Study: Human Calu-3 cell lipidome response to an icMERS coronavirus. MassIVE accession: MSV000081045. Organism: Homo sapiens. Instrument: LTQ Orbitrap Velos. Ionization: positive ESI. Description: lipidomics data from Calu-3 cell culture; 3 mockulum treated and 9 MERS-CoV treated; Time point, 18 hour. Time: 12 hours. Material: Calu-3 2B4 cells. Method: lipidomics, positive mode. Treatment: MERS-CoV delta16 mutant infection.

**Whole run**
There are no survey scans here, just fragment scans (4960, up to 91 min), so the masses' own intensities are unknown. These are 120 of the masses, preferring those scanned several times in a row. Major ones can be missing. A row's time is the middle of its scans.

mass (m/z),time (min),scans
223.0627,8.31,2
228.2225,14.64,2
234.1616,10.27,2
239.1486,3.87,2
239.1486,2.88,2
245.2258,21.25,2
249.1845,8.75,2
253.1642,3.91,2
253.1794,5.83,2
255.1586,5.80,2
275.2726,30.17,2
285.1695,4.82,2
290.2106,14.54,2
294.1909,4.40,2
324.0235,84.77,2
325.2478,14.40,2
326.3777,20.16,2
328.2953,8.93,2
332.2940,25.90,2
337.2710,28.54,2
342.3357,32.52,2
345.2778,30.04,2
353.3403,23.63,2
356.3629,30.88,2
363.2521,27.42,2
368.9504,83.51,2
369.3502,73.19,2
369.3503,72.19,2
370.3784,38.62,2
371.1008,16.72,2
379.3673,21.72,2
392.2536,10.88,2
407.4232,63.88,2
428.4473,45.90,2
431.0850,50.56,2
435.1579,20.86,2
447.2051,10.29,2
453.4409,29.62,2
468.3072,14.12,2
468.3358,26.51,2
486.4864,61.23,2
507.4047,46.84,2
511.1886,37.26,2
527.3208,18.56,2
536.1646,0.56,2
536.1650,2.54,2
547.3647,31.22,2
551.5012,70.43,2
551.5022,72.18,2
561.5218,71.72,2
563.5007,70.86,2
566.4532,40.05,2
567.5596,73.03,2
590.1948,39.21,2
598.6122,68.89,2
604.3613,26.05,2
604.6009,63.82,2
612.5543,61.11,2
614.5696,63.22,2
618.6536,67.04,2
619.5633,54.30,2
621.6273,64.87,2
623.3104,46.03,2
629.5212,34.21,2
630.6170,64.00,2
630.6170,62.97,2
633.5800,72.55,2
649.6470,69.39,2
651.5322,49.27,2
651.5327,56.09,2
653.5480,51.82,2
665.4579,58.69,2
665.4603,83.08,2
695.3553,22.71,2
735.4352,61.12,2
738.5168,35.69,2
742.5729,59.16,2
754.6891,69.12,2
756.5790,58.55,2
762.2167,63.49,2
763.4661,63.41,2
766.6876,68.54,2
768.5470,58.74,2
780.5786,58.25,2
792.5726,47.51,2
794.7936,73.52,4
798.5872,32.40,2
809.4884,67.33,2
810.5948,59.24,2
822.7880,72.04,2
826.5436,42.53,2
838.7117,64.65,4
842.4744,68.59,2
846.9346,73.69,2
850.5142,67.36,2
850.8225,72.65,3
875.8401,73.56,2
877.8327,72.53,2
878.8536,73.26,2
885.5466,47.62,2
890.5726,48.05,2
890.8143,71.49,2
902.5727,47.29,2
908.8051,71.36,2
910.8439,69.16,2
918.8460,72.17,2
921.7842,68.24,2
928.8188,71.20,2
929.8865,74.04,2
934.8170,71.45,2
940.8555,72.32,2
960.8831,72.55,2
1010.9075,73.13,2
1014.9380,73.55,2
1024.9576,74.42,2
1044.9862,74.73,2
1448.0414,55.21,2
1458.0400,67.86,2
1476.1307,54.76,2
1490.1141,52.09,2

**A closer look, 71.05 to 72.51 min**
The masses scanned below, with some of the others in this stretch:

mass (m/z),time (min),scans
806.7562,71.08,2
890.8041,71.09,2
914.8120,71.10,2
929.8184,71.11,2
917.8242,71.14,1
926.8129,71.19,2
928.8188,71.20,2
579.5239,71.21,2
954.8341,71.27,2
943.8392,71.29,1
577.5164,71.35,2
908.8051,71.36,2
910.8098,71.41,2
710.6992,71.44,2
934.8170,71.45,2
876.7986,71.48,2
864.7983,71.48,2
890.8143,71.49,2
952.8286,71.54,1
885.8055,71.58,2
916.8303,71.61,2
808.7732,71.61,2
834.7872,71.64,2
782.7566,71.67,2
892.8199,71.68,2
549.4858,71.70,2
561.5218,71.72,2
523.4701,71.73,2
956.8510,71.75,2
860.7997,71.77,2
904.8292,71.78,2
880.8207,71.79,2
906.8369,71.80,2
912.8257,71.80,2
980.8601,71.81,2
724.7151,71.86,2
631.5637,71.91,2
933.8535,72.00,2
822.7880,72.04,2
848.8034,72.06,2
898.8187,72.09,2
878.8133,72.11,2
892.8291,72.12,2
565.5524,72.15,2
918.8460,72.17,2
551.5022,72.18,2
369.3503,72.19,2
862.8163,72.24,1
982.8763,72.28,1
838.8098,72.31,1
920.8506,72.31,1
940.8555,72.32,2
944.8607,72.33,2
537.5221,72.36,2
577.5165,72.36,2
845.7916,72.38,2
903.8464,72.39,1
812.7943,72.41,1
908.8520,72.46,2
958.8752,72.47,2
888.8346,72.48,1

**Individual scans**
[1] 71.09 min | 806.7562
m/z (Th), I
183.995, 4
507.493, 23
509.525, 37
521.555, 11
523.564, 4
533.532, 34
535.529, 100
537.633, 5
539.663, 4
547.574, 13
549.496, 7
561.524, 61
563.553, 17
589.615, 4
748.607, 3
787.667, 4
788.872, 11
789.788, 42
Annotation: Best ion formula, uncertain: C51H100NO5+.

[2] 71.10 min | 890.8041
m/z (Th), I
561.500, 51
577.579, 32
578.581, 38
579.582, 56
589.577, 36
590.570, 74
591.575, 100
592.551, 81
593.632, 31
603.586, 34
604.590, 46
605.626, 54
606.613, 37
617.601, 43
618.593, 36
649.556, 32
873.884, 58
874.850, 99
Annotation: Best ion formula, uncertain: C56H106NO6+. What was isolated is the M+2 isotope of that ion.

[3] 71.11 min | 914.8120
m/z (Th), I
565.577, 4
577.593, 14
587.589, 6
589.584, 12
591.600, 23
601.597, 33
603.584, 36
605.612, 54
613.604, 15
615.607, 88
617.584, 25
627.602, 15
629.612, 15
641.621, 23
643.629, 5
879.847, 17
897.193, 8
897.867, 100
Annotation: Best ion formula, uncertain: C58H108NO6+. This scan alone may not settle the call.

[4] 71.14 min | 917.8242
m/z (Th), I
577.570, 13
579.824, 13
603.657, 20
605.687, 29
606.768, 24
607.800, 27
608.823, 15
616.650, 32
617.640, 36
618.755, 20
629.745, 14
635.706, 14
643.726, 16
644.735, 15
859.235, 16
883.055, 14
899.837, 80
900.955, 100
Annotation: Best ion formula, uncertain: C57H109N2O6+. This scan alone may not settle the call.

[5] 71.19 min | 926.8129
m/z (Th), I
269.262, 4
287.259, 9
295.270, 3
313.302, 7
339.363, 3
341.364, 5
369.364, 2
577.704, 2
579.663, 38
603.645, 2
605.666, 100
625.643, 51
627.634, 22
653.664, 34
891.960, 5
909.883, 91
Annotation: Best ion formula, uncertain: C59H108NO6+.

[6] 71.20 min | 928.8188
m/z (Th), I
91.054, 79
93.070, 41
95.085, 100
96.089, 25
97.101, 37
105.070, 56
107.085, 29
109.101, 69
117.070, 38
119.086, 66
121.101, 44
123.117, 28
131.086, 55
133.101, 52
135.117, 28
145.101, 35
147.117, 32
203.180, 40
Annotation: Best ion formula, uncertain: C59H108NO6+. What was isolated is the M+2 isotope of that ion. Estimated probability 0.90.

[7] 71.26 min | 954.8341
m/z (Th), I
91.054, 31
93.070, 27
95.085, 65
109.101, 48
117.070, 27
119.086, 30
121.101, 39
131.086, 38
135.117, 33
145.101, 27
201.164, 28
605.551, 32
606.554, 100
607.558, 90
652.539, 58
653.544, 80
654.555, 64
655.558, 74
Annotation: Best ion formula, uncertain: C61H110NO6+. Estimated probability 0.85. Class: Glycerolipids. What was isolated is the M+2 isotope of that ion.

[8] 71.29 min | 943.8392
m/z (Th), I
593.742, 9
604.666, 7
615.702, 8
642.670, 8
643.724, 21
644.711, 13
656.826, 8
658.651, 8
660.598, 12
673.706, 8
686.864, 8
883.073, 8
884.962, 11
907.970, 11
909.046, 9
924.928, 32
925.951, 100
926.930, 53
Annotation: Best ion formula, uncertain: C59H111N2O6+. This ion alone may not settle the call. Much of the strong signal is not assigned to this ion.

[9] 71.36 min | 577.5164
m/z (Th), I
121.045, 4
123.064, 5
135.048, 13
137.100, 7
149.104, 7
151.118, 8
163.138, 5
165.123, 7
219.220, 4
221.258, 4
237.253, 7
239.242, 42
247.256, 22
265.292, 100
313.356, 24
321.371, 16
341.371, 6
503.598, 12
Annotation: Composition C37H69O4+; not identified further. This scan alone may not settle the call. Much of the strong signal is not assigned to this ion.

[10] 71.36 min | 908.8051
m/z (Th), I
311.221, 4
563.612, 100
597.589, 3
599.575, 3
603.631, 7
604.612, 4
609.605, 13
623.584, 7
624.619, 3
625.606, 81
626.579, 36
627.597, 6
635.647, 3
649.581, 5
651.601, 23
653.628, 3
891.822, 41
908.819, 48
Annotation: Best ion formula, uncertain: C59H106NO5+. This ion alone may not settle the call.

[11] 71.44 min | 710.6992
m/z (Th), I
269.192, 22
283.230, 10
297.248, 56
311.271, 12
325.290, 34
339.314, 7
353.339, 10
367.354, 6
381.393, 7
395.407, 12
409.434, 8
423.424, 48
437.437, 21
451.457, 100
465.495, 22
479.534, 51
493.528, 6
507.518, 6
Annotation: Best ion formula, uncertain: C45H92NO4+.

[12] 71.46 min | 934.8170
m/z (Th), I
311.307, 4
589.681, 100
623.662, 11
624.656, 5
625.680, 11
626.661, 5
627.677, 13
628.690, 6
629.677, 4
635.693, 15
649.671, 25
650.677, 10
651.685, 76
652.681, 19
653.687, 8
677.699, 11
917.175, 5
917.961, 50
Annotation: Best ion formula, uncertain: C61H108NO5+. This scan alone may not settle the call.

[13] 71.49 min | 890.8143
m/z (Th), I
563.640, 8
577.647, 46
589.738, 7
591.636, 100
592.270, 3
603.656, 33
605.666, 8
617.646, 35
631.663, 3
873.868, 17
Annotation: Best ion formula, uncertain: C56H108NO6+.

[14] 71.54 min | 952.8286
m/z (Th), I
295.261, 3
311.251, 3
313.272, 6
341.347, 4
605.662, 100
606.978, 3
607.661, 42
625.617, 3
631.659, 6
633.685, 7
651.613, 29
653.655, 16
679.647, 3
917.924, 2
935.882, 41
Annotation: Best ion formula, uncertain: C61H110NO6+. This scan alone may not settle the call. Estimated probability 0.84.
Assigned peaks: m/z 605.662 C42H85O+

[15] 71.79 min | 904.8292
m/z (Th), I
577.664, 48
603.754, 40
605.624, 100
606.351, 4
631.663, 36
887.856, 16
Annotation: Composition C57H110NO6+; not identified further. Estimated probability 0.95. Class: Glycerolipids.
Assigned peaks: m/z 605.624 C41H81O2+ | m/z 577.664 C41H85+

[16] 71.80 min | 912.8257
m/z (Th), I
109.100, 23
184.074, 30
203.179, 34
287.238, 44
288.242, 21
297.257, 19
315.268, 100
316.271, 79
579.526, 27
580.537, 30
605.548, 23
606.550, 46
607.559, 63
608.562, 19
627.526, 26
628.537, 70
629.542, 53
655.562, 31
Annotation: No confident formula. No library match.

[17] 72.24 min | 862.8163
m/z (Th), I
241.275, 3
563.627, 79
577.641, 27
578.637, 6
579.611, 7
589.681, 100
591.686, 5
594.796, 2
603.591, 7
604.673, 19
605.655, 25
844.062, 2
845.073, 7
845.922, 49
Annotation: Best ion formula, uncertain: C55H108NO5+. This scan alone may not settle the call.

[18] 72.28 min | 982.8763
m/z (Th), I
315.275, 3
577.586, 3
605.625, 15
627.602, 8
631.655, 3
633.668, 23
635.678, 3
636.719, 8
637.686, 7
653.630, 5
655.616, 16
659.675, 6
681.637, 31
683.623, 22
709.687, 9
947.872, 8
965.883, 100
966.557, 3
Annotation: Composition C63H116NO6+; not identified further.

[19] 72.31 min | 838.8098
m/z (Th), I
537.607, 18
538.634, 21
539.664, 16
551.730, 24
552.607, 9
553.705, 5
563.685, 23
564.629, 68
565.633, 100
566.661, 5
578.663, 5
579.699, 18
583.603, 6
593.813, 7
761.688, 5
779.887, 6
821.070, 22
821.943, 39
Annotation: Best ion formula, uncertain: C53H106NO5+. What was isolated is the M+2 isotope of that ion.

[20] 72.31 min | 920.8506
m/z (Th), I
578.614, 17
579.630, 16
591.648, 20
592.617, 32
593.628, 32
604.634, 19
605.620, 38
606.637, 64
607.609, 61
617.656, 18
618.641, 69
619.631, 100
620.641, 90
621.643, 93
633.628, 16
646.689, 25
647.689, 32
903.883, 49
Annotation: Best ion formula, uncertain: C58H112NO6+. What was isolated is the M+2 isotope of that ion.

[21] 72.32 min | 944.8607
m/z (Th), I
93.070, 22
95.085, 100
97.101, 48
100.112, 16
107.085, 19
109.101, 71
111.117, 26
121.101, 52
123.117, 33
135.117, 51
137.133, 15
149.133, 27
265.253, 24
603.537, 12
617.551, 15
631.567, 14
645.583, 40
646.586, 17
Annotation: Best ion formula, uncertain: C60H114NO6+. This scan alone may not settle the call. Estimated probability 0.79.
Assigned peaks: m/z 645.583 C42H77O4+ | m/z 631.567 C41H75O4+ | m/z 617.551 C40H73O4+ | m/z 603.537 C39H71O4+ | m/z 265.253 C18H33O+ | m/z 149.133 C11H17+ | m/z 137.133 C10H17+ | m/z 135.117 C10H15+ | m/z 123.117 C9H15+ | m/z 121.101 C9H13+ | m/z 111.117 C8H15+ | m/z 109.101 C8H13+ | m/z 107.085 C8H11+ | m/z 97.101 C7H13+ | m/z 95.085 C7H11+ | m/z 93.070 C7H9+

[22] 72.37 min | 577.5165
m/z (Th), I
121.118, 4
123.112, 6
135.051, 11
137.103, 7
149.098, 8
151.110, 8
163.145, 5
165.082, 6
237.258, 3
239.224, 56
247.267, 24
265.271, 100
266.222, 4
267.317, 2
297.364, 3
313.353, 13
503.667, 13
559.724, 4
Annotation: Composition C37H69O4+; not identified further. This scan alone may not settle the call. Much of the strong signal is not assigned to this ion.

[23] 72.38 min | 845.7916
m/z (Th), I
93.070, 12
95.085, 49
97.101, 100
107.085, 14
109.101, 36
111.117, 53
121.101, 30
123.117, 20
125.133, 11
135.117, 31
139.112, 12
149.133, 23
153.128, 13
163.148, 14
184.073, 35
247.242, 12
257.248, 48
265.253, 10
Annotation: Low-mass fragments fit 163.148 C12H19+, 153.128 C10H17O+, 149.133 C11H17+, 139.112 C9H15O+, 135.117 C10H15+, 125.133 C9H17+, 123.117 C9H15+, 121.101 C9H13+, 111.117 C8H15+, 109.101 C8H13+, 107.085 C8H11+, 97.101 C7H13+, 95.085 C7H11+, 93.070 C7H9+. No confident formula. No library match.

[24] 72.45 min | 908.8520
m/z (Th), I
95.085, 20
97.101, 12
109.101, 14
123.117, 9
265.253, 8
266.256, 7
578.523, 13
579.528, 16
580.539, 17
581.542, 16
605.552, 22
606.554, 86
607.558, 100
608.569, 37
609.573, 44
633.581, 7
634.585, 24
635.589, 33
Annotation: Composition C57H112NO6+; not identified further. What was isolated is the M+2 isotope of that ion.

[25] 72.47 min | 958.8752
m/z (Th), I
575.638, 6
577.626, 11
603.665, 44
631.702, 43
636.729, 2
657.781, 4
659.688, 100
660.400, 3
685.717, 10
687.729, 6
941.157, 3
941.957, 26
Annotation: Best ion formula, uncertain: C61H116NO6+. This scan alone may not settle the call.

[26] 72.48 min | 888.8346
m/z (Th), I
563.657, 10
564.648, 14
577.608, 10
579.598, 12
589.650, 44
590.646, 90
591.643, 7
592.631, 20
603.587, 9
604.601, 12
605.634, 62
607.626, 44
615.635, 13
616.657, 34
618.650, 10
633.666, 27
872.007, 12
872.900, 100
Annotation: Best ion formula, uncertain: C57H110NO5+. This scan alone may not settle the call.

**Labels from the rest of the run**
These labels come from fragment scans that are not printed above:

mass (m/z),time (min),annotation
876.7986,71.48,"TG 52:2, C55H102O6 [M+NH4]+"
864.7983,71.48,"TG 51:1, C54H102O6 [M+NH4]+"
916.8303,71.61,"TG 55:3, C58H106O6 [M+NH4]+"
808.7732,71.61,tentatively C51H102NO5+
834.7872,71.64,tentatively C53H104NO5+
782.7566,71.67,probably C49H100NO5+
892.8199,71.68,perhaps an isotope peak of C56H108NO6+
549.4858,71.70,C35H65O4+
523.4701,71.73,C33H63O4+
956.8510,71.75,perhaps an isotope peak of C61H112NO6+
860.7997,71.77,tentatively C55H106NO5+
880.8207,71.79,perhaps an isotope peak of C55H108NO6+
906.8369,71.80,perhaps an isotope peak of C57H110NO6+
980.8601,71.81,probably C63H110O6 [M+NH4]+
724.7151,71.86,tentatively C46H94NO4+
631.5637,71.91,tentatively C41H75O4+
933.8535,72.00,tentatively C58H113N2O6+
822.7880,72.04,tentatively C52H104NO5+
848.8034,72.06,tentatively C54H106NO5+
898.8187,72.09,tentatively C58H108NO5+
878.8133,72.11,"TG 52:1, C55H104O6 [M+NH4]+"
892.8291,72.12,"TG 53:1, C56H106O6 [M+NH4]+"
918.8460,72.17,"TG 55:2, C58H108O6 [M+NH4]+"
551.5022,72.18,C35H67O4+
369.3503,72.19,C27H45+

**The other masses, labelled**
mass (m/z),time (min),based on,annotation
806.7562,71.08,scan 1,tentatively C51H100NO5+
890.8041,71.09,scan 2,perhaps an isotope peak of C56H106NO6+
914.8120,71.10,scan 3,tentatively C58H108NO6+
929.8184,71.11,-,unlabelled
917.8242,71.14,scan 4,tentatively C57H109N2O6+
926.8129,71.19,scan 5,tentatively C59H108NO6+
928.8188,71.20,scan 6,perhaps an isotope peak of C59H108NO6+
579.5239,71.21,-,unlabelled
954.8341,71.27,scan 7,perhaps an isotope peak of C61H110NO6+
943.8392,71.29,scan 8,tentatively C59H111N2O6+ (the spectrum may be mixed)
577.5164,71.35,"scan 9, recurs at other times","probably C37H69O4+ (the spectrum may be mixed) (perhaps background, or a peak's tail)"
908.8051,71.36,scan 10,tentatively C59H106NO5+
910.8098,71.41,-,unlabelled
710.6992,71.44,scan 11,tentatively C45H92NO4+
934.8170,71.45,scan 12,tentatively C61H108NO5+
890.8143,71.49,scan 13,tentatively C56H108NO6+
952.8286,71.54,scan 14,tentatively C61H110NO6+
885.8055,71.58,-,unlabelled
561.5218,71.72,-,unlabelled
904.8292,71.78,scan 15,C57H110NO6+
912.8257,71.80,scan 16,unlabelled
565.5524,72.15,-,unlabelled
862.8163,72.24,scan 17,tentatively C55H108NO5+
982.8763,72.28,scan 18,probably C63H116NO6+
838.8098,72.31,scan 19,perhaps an isotope peak of C53H106NO5+
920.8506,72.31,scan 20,perhaps an isotope peak of C58H112NO6+
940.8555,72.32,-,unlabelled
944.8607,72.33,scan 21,tentatively C60H114NO6+
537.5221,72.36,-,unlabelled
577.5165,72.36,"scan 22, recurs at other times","probably C37H69O4+ (the spectrum may be mixed) (perhaps background, or a peak's tail)"
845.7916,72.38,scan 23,unlabelled
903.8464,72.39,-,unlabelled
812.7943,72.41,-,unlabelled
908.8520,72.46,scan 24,perhaps an isotope peak of C57H112NO6+
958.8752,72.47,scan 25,tentatively C61H116NO6+
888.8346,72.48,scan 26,tentatively C57H110NO5+